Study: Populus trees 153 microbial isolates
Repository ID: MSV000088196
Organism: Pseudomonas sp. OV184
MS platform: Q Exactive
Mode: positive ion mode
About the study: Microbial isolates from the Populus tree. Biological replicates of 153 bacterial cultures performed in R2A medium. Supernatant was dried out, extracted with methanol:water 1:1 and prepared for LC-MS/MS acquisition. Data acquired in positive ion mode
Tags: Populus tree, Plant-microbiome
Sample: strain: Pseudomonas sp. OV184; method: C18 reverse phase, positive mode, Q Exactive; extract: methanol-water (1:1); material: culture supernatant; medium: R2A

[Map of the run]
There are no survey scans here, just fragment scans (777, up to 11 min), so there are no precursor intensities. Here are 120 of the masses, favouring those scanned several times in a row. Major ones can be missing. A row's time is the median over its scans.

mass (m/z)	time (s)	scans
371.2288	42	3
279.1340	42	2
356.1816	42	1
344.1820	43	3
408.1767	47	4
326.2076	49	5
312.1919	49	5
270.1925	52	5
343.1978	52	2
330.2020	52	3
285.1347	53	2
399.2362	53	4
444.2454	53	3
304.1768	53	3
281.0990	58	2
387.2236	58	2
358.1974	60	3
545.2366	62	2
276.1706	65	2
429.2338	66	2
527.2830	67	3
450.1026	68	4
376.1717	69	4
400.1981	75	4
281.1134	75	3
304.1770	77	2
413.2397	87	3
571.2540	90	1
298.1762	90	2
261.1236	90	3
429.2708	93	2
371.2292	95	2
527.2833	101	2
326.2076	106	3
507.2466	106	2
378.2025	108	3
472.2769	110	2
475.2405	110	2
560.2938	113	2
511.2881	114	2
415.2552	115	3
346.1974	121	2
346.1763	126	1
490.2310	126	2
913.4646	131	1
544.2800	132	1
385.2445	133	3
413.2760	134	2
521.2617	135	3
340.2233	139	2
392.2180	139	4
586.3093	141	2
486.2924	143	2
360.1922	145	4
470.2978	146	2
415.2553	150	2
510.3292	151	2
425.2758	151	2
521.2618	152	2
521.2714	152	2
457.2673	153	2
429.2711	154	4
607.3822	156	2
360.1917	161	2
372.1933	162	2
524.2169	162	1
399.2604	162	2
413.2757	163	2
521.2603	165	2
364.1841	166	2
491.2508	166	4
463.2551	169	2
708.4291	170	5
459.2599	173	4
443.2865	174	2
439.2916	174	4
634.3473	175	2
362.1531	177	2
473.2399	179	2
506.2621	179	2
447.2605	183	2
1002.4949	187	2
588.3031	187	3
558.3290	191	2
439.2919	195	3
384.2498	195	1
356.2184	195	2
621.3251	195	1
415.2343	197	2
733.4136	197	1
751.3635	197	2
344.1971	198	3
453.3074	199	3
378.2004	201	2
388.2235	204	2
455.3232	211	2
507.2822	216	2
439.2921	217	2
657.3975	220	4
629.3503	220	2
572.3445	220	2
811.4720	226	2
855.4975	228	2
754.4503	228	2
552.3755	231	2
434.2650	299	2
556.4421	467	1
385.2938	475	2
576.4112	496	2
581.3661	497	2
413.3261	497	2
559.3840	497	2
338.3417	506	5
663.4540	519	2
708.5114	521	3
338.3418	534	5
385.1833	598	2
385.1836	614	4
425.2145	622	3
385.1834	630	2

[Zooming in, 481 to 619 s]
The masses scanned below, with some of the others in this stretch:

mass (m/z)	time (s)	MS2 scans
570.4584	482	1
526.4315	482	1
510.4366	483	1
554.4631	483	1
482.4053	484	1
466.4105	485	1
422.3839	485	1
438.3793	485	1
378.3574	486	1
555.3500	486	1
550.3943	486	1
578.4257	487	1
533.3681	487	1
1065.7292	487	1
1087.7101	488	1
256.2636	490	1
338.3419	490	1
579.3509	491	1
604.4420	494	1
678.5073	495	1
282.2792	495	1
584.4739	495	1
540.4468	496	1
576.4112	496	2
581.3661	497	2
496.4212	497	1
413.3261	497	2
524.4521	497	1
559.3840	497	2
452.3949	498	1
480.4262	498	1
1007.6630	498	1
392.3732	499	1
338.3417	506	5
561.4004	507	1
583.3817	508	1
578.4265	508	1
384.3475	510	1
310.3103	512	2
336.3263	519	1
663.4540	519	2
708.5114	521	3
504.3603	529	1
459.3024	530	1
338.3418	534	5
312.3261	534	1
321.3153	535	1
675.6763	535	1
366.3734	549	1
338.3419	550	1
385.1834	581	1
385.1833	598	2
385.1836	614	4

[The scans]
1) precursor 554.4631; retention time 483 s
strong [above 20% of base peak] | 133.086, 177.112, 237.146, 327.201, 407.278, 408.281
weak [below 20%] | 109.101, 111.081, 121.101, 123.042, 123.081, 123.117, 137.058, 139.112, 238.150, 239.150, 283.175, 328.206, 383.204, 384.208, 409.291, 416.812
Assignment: Ion formula probably C29H64NO8+.
Assigned peaks: 109.101 C8H13+; 111.081 C7H11O+; 121.101 C9H13+; 123.081 C8H11O+; 123.117 C9H15+; 139.112 C9H15O+; 327.201 C14H31O8+

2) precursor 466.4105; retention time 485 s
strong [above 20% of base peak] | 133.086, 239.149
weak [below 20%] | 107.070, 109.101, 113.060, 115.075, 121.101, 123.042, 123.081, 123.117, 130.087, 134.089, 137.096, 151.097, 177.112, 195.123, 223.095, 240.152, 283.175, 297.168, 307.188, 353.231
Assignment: Ion formula probably C25H56NO6+.
Assigned peaks: 151.097 C6H15O4+; 195.123 C8H19O5+; 239.149 C10H23O6+
Possible structures for C25H52O6 [M+NH4]+ (probability): CCCCCCCCCCCCCCCOCCOCCOCCOCCOCCO: 0.22; CCCCCCCCCCCCCC(C)OCCOCCOCCOCCOCCO (in silico): 0.03; not listed: 0.75

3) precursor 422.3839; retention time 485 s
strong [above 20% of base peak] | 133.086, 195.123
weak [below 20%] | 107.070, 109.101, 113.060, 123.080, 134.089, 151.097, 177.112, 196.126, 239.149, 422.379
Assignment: Likely formula C23H48O5 ([M+NH4]+, ion C23H52NO5+). Class: Organooxygen compounds.
Assigned peaks: 151.097 C6H15O4+; 195.123 C8H19O5+
Possible structures for C23H48O5 [M+NH4]+ (probability): 2-[2-[2-(2-pentadecoxyethoxy)ethoxy]ethoxy]ethanol, CCCCCCCCCCCCCCCOCCOCCOCCOCCO: 0.48; not listed: 0.52

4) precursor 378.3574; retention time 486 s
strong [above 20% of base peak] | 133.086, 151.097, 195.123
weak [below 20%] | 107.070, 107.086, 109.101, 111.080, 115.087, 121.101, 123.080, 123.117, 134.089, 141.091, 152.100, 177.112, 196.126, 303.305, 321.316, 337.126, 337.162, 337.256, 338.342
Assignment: Tentatively 2-[2-(2-pentadecoxyethoxy)ethoxy]ethanol, CCCCCCCCCCCCCCCOCCOCCOCCO or a related isomer (C21H44O4, [M+NH4]+).
Assigned peaks: 107.070 C4H11O3+; 107.086 C8H11+; 109.101 C8H13+; 111.080 C7H11O+; 121.101 C9H13+; 123.080 C8H11O+; 123.117 C9H15+; 141.091 C8H13O2+; 151.097 C6H15O4+

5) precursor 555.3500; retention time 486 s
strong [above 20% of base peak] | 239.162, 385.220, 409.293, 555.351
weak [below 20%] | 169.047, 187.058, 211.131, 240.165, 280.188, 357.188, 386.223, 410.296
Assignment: Tentatively CCCCCCCCCC(CC(=O)OC(CCCCCCC)CC(=O)O)OC1OC(C)C(O)C(O)C1O or a related isomer (C28H52O9, [M+Na]+). Class: Fatty Acyls.
Assigned peaks: 169.047 C6H10NaO4+; 239.162 C12H24NaO3+; 385.220 C18H34NaO7+; 409.293 C22H42NaO5+; 555.351 C28H52NaO9+ (precursor)
Possible structures for C28H52O9 [M+Na]+ (probability): CCCCCCCCCC(CC(=O)OC(CCCCCCC)CC(=O)O)OC1OC(C)C(O)C(O)C1O: 0.34; CCCCCCCCCC(CC(=O)O)OC(=O)CC(CCCCCCC)OC1OC(C)C(O)C(O)C1O: 0.08; not listed: 0.58

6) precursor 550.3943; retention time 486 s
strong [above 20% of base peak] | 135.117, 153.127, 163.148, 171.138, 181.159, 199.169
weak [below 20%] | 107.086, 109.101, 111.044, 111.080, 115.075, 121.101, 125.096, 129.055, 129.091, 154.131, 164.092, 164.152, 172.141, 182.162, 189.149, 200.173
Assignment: Elutes with scan 5, and the two masses fit one molecule, C28H52O9, as [M+Na]+ there and [M+NH4]+ here. The ion is then C28H56NO9+.
Assigned peaks: 107.086 C8H11+; 129.055 C6H9O3+; 135.117 C10H15+; 153.127 C10H17O+; 163.148 C12H19+; 171.138 C10H19O2+; 181.159 C12H21O+; 199.169 C12H23O2+

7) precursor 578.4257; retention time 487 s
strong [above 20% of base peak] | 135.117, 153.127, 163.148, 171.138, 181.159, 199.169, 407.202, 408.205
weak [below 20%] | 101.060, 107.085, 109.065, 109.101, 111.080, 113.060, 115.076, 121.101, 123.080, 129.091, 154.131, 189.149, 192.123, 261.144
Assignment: Small ions: 171.138 C10H19O2+, 163.148 C12H19+, 153.127 C10H17O+, 135.117 C10H15+, 123.080 C8H11O+, 121.101 C9H13+, 115.076 C6H11O2+, 113.060 C6H9O2+, 111.080 C7H11O+, 109.101 C8H13+, 109.065 C7H9O+, 107.085 C8H11+, 101.060 C5H9O2+.

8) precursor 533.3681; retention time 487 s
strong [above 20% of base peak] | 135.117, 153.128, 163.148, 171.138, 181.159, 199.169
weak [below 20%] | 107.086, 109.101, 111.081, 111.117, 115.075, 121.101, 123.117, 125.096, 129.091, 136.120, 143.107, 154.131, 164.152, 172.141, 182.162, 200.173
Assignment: Elutes with scan 5, and together they fit one molecule, C28H52O9, as [M+Na]+ there and [M+H]+ here. Tentatively CCCCCCCCCC(CC(=O)OC(CCCCCCC)CC(=O)O)OC1OC(C)C(O)C(O)C1O or a related isomer (C28H52O9, [M+H]+).
Assigned peaks: 107.086 C8H11+; 109.101 C8H13+; 111.081 C7H11O+; 135.117 C10H15+; 153.128 C10H17O+; 163.148 C12H19+; 171.138 C10H19O2+; 181.159 C12H21O+; 199.169 C12H23O2+
Possible structures for C28H52O9 [M+H]+ (probability): CCCCCCCCCC(CC(=O)OC(CCCCCCC)CC(=O)O)OC1OC(C)C(O)C(O)C1O: 0.26; CCCCCCCCCC(CC(=O)O)OC(=O)CC(CCCCCCC)OC1OC(C)C(O)C(O)C1O: 0.18; not listed: 0.56

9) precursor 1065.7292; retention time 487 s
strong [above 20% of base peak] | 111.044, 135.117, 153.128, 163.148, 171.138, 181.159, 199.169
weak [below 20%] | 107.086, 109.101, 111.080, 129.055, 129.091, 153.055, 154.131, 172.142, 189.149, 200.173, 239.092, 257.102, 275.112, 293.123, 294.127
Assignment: Tentatively CCCCCCCCCC(CC(=O)OC(CCCCCCC)CC(=O)O)OC1OC(C)C(O)C(O)C1O or a related isomer (C28H52O9, [2M+H]+). Another ion of the same compound would help confirm this.
Assigned peaks: 107.086 C8H11+; 111.044 C6H7O2+; 111.080 C7H11O+; 129.055 C6H9O3+; 135.117 C10H15+; 153.055 C8H9O3+; 153.128 C10H17O+; 163.148 C12H19+; 171.138 C10H19O2+; 181.159 C12H21O+; 189.149 C10H21O3+; 199.169 C12H23O2+; 239.092 C12H15O5+; 257.102 C12H17O6+; 275.112 C12H19O7+; 293.123 C12H21O8+

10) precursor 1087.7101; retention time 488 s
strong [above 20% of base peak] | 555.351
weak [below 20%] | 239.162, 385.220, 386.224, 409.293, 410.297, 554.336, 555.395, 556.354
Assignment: Appears at about the same time as scan 5, and the two masses fit one molecule, C28H52O9, as [M+Na]+ there and [2M+Na]+ here. The ion is then C56H104NaO18+.

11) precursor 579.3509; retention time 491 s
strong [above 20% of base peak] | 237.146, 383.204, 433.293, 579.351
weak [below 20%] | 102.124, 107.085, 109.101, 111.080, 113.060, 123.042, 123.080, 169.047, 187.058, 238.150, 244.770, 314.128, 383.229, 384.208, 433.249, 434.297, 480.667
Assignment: Likely formula C30H52O9 ([M+Na]+, ion C30H52NaO9+). Class: Fatty Acyls.
Assigned peaks: 123.080 C8H11O+; 169.047 C6H10NaO4+; 237.146 C12H22NaO3+; 383.204 C18H32NaO7+; 433.293 C24H42NaO5+; 579.351 C30H52NaO9+ (precursor)

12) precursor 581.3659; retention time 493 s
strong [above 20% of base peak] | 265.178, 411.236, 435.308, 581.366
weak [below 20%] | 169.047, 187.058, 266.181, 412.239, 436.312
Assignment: Likely formula C30H54O9 ([M+Na]+, ion C30H54NaO9+). Class: Fatty Acyls.
Assigned peaks: 265.178 C14H26NaO3+; 411.236 C20H36NaO7+; 435.308 C24H44NaO5+; 581.366 C30H54NaO9+ (precursor)
Possible structures for C30H54O9 [M+Na]+ (probability): CCCCCCC=CCCCC(CC(=O)OC(CCCCCCC)CC(=O)O)OC1OC(C)C(O)C(O)C1O: 0.24; not listed: 0.76

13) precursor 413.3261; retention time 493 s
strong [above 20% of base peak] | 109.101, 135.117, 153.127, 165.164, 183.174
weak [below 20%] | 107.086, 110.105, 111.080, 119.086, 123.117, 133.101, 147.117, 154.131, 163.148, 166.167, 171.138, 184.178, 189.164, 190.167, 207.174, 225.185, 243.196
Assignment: Likely formula C24H44O5 ([M+H]+, ion C24H45O5+). Class: Fatty Acyls.
Assigned peaks: 107.086 C8H11+; 109.101 C8H13+; 123.117 C9H15+; 133.101 C10H13+; 135.117 C10H15+; 153.127 C10H17O+; 165.164 C12H21+; 171.138 C10H19O2+; 183.174 C12H23O+; 189.164 C14H21+; 207.174 C14H23O+; 225.185 C14H25O2+

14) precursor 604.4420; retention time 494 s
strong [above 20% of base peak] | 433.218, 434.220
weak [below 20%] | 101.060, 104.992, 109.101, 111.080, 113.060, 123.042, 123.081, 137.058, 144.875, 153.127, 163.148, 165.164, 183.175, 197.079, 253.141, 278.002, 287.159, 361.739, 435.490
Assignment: Small ions: 165.164 C12H21+, 163.148 C12H19+, 153.127 C10H17O+, 123.081 C8H11O+, 113.060 C6H9O2+, 111.080 C7H11O+, 109.101 C8H13+, 101.060 C5H9O2+.

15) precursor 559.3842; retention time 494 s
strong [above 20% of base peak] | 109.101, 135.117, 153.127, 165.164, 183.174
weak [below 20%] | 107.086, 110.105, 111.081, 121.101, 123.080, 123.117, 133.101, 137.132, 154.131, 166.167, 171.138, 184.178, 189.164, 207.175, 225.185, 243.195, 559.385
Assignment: Elutes with scan 12, and the two masses fit one molecule, C30H54O9, as [M+Na]+ there and [M+H]+ here. Tentatively CCCCCCCCC=CCC(CC(=O)OC(CCCCCCC)CC(=O)O)OC1OC(C)C(O)C(O)C1O or a related isomer (C30H54O9, [M+H]+). Class: Fatty Acyls.
Assigned peaks: 107.086 C8H11+; 109.101 C8H13+; 123.117 C9H15+; 133.101 C10H13+; 135.117 C10H15+; 153.127 C10H17O+; 165.164 C12H21+; 171.138 C10H19O2+; 183.174 C12H23O+; 189.164 C14H21+; 207.175 C14H23O+; 225.185 C14H25O2+; 243.195 C14H27O3+; 559.385 C30H55O9+ (precursor)

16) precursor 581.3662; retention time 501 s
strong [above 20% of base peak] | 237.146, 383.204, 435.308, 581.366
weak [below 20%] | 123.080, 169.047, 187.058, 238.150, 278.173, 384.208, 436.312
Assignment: Appears at about the same time as scan 15, and together they fit one molecule, C30H54O9, as [M+H]+ there and [M+Na]+ here. The ion is then C30H54NaO9+.
Assigned peaks: 237.146 C12H22NaO3+; 383.204 C18H32NaO7+; 435.308 C24H44NaO5+; 581.366 C30H54NaO9+ (precursor)
Possible structures for C30H54O9 [M+Na]+ (probability): CCCCCCC=CCCCC(CC(=O)OC(CCCCCCC)CC(=O)O)OC1OC(C)C(O)C(O)C1O: 0.20; not listed: 0.80

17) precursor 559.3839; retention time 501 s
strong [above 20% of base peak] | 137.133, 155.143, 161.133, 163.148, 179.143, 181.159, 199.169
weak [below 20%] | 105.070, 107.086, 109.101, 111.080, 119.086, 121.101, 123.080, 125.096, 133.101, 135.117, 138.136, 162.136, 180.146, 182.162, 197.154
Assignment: Appears at about the same time as scan 12, and together they fit one molecule, C30H54O9, as [M+Na]+ there and [M+H]+ here. From this scan alone: Candidate ion formulas, none certain: C30H55O9+ 0.79. If right, neutral C30H54O9, [M+H]+. If C30H55O9+: assigned product ions: 199.169 C12H23O2+, 197.154 C12H21O2+, 181.159 C12H21O+, 179.143 C12H19O+, 163.148 C12H19+, 161.133 C12H17+, 155.143 C10H19O+, 137.133 C10H17+, 135.117 C10H15+, 133.101 C10H13+, 123.080 C8H11O+, 121.101 C9H13+, 119.086 C9H11+, 109.101 C8H13+, 107.086 C8H11+, 105.070 C8H9+.

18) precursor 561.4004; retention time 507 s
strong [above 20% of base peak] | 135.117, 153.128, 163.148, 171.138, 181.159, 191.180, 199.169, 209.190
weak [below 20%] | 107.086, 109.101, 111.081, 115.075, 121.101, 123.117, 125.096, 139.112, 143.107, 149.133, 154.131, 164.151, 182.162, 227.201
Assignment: Composition C30H57O9+; not identified further. Another ion of the same compound would help confirm this.
Assigned peaks: 107.086 C8H11+; 109.101 C8H13+; 111.081 C7H11O+; 115.075 C6H11O2+; 121.101 C9H13+; 123.117 C9H15+; 125.096 C8H13O+; 135.117 C10H15+; 139.112 C9H15O+; 143.107 C8H15O2+; 149.133 C11H17+; 153.128 C10H17O+; 163.148 C12H19+; 171.138 C10H19O2+; 181.159 C12H21O+; 191.180 C14H23+; 199.169 C12H23O2+; 209.190 C14H25O+; 227.201 C14H27O2+

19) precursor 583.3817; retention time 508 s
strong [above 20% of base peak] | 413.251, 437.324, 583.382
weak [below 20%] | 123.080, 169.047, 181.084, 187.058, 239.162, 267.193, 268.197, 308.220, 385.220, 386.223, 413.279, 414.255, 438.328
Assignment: Likely formula C30H56O9 ([M+Na]+, ion C30H56NaO9+). Class: Fatty Acyls.
Assigned peaks: 169.047 C6H10NaO4+; 239.162 C12H24NaO3+; 267.193 C14H28NaO3+; 385.220 C18H34NaO7+; 413.251 C20H38NaO7+; 437.324 C24H46NaO5+; 583.382 C30H56NaO9+ (precursor)
Possible structures for C30H56O9 [M+Na]+ (probability): CCCCCCCCCCCC(CC(=O)OC(CCCCCCC)CC(=O)O)OC1OC(C)C(O)C(O)C1O: 0.14; CCCCCCCCCC(CC(=O)O)OC(=O)CC(CCCCCCCCC)OC1OC(C)C(O)C(O)C1O: 0.13; CCCCCCCCCCCC(CC(=O)O)OC(=O)CC(CCCCCCC)OC1OC(C)C(O)C(O)C1O (in silico): 0.03; not listed: 0.70

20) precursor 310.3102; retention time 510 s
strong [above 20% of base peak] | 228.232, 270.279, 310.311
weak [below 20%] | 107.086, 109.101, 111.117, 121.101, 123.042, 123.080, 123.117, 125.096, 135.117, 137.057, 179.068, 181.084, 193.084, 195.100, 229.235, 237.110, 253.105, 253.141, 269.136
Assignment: Ion formula probably C20H40NO+.
Assigned peaks: 109.101 C8H13+; 111.117 C8H15+; 123.080 C8H11O+; 123.117 C9H15+; 228.232 C14H30NO+ (C6H10 lost); 270.279 C17H36NO+ (C3H4 lost); 310.311 C20H40NO+ (precursor)

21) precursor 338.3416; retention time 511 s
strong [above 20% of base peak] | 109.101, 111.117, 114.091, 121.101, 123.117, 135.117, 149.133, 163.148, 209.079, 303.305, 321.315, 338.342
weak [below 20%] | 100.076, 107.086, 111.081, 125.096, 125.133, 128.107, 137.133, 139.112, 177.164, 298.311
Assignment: Composition C22H44NO+; not identified further. May be an in-source fragment.
Assigned peaks: 100.076 C5H10NO+; 107.086 C8H11+; 109.101 C8H13+; 111.081 C7H11O+; 111.117 C8H15+; 114.091 C6H12NO+; 121.101 C9H13+; 123.117 C9H15+; 125.096 C8H13O+; 125.133 C9H17+; 128.107 C7H14NO+; 135.117 C10H15+; 137.133 C10H17+; 139.112 C9H15O+; 149.133 C11H17+; 163.148 C12H19+; 177.164 C13H21+; 298.311 C19H40NO+ (C3H4 lost); 303.305 C22H39+ (H2O + NH3 lost); 321.315 C22H41O+ (NH3 lost); 338.342 C22H44NO+ (precursor)

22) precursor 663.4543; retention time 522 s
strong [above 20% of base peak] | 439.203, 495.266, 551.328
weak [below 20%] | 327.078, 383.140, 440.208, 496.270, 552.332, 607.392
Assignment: [M+H]+ of C42H63O4P, probably Tris(2,4-di-tert-butylphenyl)phosphate, CC(C)(C)c1ccc(OP(=O)(Oc2ccc(C(C)(C)C)cc2C(C)(C)C)Oc2ccc(C(C)(C)C)cc2C(C)(C)C)c(C(C)(C)C)c1. Class: Organic phosphoric acids and derivatives.
Assigned peaks: 383.140 C22H24O4P+; 439.203 C26H32O4P+; 495.266 C30H40O4P+; 551.328 C34H48O4P+; 607.392 C38H56O4P+ (C4H8 lost)
Possible structures for C42H63O4P [M+H]+ (probability): Tris(2,4-di-tert-butylphenyl)phosphate, CC(C)(C)c1ccc(OP(=O)(Oc2ccc(C(C)(C)C)cc2C(C)(C)C)Oc2ccc(C(C)(C)C)cc2C(C)(C)C)c(C(C)(C)C)c1: 0.84; not listed: 0.16

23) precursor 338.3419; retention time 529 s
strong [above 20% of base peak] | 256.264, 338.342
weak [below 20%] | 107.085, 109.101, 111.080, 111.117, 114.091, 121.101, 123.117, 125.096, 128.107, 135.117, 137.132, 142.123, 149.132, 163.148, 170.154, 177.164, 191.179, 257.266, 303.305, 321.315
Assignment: Likely formula C22H43NO ([M+H]+, ion C22H44NO+).
Assigned peaks: 107.085 C8H11+; 109.101 C8H13+; 111.080 C7H11O+; 111.117 C8H15+; 114.091 C6H12NO+; 121.101 C9H13+; 123.117 C9H15+; 125.096 C8H13O+; 128.107 C7H14NO+; 135.117 C10H15+; 137.132 C10H17+; 142.123 C8H16NO+; 149.132 C11H17+; 163.148 C12H19+; 170.154 C10H20NO+; 177.164 C13H21+; 256.264 C16H34NO+ (C6H10 lost); 303.305 C22H39+ (H2O + NH3 lost); 321.315 C22H41O+ (NH3 lost); 338.342 C22H44NO+ (precursor)

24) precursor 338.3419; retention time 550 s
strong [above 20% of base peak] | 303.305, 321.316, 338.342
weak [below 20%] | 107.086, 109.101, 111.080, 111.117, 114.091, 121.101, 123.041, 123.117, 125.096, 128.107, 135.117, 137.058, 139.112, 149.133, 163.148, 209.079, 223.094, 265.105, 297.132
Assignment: Tentatively the lipid FA 22:1 amide (C22H43NO, [M+H]+).
Assigned peaks: 107.086 C8H11+; 109.101 C8H13+; 111.080 C7H11O+; 111.117 C8H15+; 114.091 C6H12NO+; 121.101 C9H13+; 123.117 C9H15+; 125.096 C8H13O+; 128.107 C7H14NO+; 135.117 C10H15+; 139.112 C9H15O+; 149.133 C11H17+; 163.148 C12H19+; 303.305 C22H39+ (H2O + NH3 lost); 321.316 C22H41O+ (NH3 lost); 338.342 C22H44NO+ (precursor)

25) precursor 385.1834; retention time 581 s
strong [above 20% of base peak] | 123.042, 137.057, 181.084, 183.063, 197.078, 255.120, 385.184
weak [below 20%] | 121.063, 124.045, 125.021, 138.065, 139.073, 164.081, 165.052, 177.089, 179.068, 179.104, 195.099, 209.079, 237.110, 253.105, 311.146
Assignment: Ion formula probably C17H30NaO8+.
Assigned peaks: 121.063 C6H10NaO+; 123.042 C5H8NaO2+; 125.021 C4H6NaO3+; 137.057 C6H10NaO2+; 139.073 C6H12NaO2+; 165.052 C7H10NaO3+; 177.089 C9H14NaO2+; 179.068 C8H12NaO3+; 179.104 C9H16NaO2+; 181.084 C8H14NaO3+; 183.063 C7H12NaO4+; 195.099 C9H16NaO3+; 197.078 C8H14NaO4+; 209.079 C9H14NaO4+; 237.110 C11H18NaO4+; 253.105 C11H18NaO5+; 255.120 C11H20NaO5+; 311.146 C14H24NaO6+ (C3H6O2 lost); 385.184 C17H30NaO8+ (precursor)

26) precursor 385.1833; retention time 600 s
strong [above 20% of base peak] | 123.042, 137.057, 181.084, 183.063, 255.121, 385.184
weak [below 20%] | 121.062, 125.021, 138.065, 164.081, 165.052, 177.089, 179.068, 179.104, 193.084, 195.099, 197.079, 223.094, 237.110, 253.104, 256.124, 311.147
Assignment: Ion formula probably C17H30NaO8+.
Assigned peaks: 121.062 C6H10NaO+; 123.042 C5H8NaO2+; 125.021 C4H6NaO3+; 137.057 C6H10NaO2+; 165.052 C7H10NaO3+; 177.089 C9H14NaO2+; 179.068 C8H12NaO3+; 179.104 C9H16NaO2+; 181.084 C8H14NaO3+; 183.063 C7H12NaO4+; 193.084 C9H14NaO3+; 195.099 C9H16NaO3+; 197.079 C8H14NaO4+; 223.094 C10H16NaO4+; 237.110 C11H18NaO4+; 253.104 C11H18NaO5+; 255.121 C11H20NaO5+; 311.147 C14H24NaO6+ (C3H6O2 lost); 385.184 C17H30NaO8+ (precursor)

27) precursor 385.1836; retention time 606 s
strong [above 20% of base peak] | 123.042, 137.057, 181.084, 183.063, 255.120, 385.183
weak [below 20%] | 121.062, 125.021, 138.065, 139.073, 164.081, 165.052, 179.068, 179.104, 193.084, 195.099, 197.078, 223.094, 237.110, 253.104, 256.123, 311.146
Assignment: Ion formula probably C17H30NaO8+.
Assigned peaks: 121.062 C6H10NaO+; 123.042 C5H8NaO2+; 125.021 C4H6NaO3+; 137.057 C6H10NaO2+; 139.073 C6H12NaO2+; 165.052 C7H10NaO3+; 179.068 C8H12NaO3+; 179.104 C9H16NaO2+; 181.084 C8H14NaO3+; 183.063 C7H12NaO4+; 193.084 C9H14NaO3+; 195.099 C9H16NaO3+; 197.078 C8H14NaO4+; 223.094 C10H16NaO4+; 237.110 C11H18NaO4+; 253.104 C11H18NaO5+; 255.120 C11H20NaO5+; 311.146 C14H24NaO6+ (C3H6O2 lost); 385.183 C17H30NaO8+ (precursor)

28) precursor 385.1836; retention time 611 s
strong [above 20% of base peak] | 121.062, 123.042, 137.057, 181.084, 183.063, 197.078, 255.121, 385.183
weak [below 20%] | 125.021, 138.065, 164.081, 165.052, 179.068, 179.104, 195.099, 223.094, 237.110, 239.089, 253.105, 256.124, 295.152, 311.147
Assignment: Ion formula probably C17H30NaO8+.
Assigned peaks: 121.062 C6H10NaO+; 123.042 C5H8NaO2+; 125.021 C4H6NaO3+; 137.057 C6H10NaO2+; 165.052 C7H10NaO3+; 179.068 C8H12NaO3+; 179.104 C9H16NaO2+; 181.084 C8H14NaO3+; 183.063 C7H12NaO4+; 195.099 C9H16NaO3+; 197.078 C8H14NaO4+; 223.094 C10H16NaO4+; 237.110 C11H18NaO4+; 239.089 C10H16NaO5+; 253.105 C11H18NaO5+; 255.121 C11H20NaO5+; 295.152 C14H24NaO5+ (C3H6O3 lost); 311.147 C14H24NaO6+ (C3H6O2 lost); 385.183 C17H30NaO8+ (precursor)

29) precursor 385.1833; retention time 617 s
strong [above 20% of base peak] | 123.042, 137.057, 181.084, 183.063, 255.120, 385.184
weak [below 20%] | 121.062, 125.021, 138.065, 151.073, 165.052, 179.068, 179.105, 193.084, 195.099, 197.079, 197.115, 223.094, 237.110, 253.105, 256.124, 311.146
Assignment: Ion formula probably C17H30NaO8+.
Assigned peaks: 121.062 C6H10NaO+; 123.042 C5H8NaO2+; 125.021 C4H6NaO3+; 137.057 C6H10NaO2+; 151.073 C7H12NaO2+; 165.052 C7H10NaO3+; 179.068 C8H12NaO3+; 179.105 C9H16NaO2+; 181.084 C8H14NaO3+; 183.063 C7H12NaO4+; 193.084 C9H14NaO3+; 195.099 C9H16NaO3+; 197.079 C8H14NaO4+; 197.115 C9H18NaO3+; 223.094 C10H16NaO4+; 237.110 C11H18NaO4+; 253.105 C11H18NaO5+; 255.120 C11H20NaO5+; 311.146 C14H24NaO6+ (C3H6O2 lost); 385.184 C17H30NaO8+ (precursor)

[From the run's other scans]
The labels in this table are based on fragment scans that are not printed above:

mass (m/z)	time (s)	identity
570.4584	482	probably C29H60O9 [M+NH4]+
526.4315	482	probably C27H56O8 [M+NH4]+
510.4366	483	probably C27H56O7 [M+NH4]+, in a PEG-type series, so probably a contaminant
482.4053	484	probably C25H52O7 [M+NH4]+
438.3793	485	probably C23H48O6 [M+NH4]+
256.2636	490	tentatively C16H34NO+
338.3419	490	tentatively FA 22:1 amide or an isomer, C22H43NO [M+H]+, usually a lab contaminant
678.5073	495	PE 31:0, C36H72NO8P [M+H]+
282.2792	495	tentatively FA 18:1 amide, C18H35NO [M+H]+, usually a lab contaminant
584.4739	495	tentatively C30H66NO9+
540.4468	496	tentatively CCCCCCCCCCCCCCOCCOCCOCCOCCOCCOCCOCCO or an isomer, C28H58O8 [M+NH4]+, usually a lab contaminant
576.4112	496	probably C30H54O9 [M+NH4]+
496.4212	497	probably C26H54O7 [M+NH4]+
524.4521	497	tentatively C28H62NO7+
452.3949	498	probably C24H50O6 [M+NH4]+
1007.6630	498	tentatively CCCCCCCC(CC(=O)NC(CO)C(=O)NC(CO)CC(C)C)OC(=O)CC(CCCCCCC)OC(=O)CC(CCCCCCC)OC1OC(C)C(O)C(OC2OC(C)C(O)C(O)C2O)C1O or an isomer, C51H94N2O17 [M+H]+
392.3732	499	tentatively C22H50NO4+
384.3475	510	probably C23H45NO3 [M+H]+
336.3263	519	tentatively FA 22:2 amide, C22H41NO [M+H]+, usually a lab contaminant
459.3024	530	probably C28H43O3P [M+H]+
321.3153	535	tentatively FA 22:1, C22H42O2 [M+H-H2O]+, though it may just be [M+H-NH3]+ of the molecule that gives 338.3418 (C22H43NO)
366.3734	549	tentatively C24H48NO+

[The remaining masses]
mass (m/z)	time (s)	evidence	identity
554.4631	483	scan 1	tentatively C29H64NO8+, in a PEG-type series, so probably a contaminant
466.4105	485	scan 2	tentatively C25H56NO6+, in a PEG-type series, so probably a contaminant
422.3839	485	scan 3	probably C23H48O5 [M+NH4]+, in a PEG-type series, so probably a contaminant
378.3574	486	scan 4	tentatively 2-[2-(2-pentadecoxyethoxy)ethoxy]ethanol or an isomer, C21H44O4 [M+NH4]+, usually a lab contaminant
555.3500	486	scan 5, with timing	probably [M+Na]+ of the molecule that gives 533.3681 (C28H52O9)
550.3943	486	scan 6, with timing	probably [M+NH4]+ of the molecule that gives 533.3681 (C28H52O9)
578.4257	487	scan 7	not assigned
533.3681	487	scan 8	tentatively CCCCCCCCCC(CC(=O)OC(CCCCCCC)CC(=O)O)OC1OC(C)C(O)C(O)C1O or an isomer, C28H52O9 [M+H]+
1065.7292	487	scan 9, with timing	probably [2M+H]+ of the molecule that gives 533.3681 (C28H52O9)
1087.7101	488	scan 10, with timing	probably [2M+Na]+ of the molecule that gives 533.3681 (C28H52O9)
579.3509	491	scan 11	probably C30H52O9 [M+Na]+
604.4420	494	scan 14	not assigned
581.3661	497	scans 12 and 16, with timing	probably [M+Na]+ of the molecule that gives 559.3840 (C30H54O9)
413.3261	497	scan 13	probably C24H44O5 [M+H]+
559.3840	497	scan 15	tentatively CCCCCCCCC=CCC(CC(=O)OC(CCCCCCC)CC(=O)O)OC1OC(C)C(O)C(O)C1O or an isomer, C30H54O9 [M+H]+
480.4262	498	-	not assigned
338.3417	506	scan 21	C22H44NO+
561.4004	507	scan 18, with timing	probably [M+H]+ of the molecule that gives 583.3817 (C30H56O9)
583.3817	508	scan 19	probably C30H56O9 [M+Na]+
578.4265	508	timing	probably [M+NH4]+ of the molecule that gives 583.3817 (C30H56O9)
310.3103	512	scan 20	tentatively C20H40NO+
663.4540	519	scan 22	likely Tris(2,4-di-tert-butylphenyl)phosphate, C42H63O4P [M+H]+, usually a lab contaminant
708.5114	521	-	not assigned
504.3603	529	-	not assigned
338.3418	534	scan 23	probably C22H43NO [M+H]+
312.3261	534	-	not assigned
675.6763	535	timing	probably [2M+H]+ of the molecule that gives 338.3418 (C22H43NO)
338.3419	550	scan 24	tentatively FA 22:1 amide, C22H43NO [M+H]+, usually a lab contaminant
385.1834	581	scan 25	tentatively C17H30NaO8+
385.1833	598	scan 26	tentatively C17H30NaO8+
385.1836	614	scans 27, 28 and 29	tentatively C17H30NaO8+

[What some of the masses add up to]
- At 487 s, 5 masses probably come from one molecule, tentatively CCCCCCCCCC(CC(=O)OC(CCCCCCC)CC(=O)O)OC1OC(C)C(O)C(O)C1O or an isomer (C28H52O9): 533.3681 [M+H]+, 555.3500 [M+Na]+, 550.3943 [M+NH4]+, 1065.7292 [2M+H]+ and 1087.7101 [2M+Na]+.
- At 497 s, 2 masses probably come from one molecule, tentatively CCCCCCCCC=CCC(CC(=O)OC(CCCCCCC)CC(=O)O)OC1OC(C)C(O)C(O)C1O or an isomer (C30H54O9): 559.3840 [M+H]+ and 581.3661 [M+Na]+.
- At 508 s, 3 masses probably come from one molecule, C30H56O9: 583.3817 [M+Na]+, 561.4004 [M+H]+ and 578.4265 [M+NH4]+.
- At 534 s, 2 masses probably come from one molecule, C22H43NO: 338.3418 [M+H]+ and 675.6763 [2M+H]+.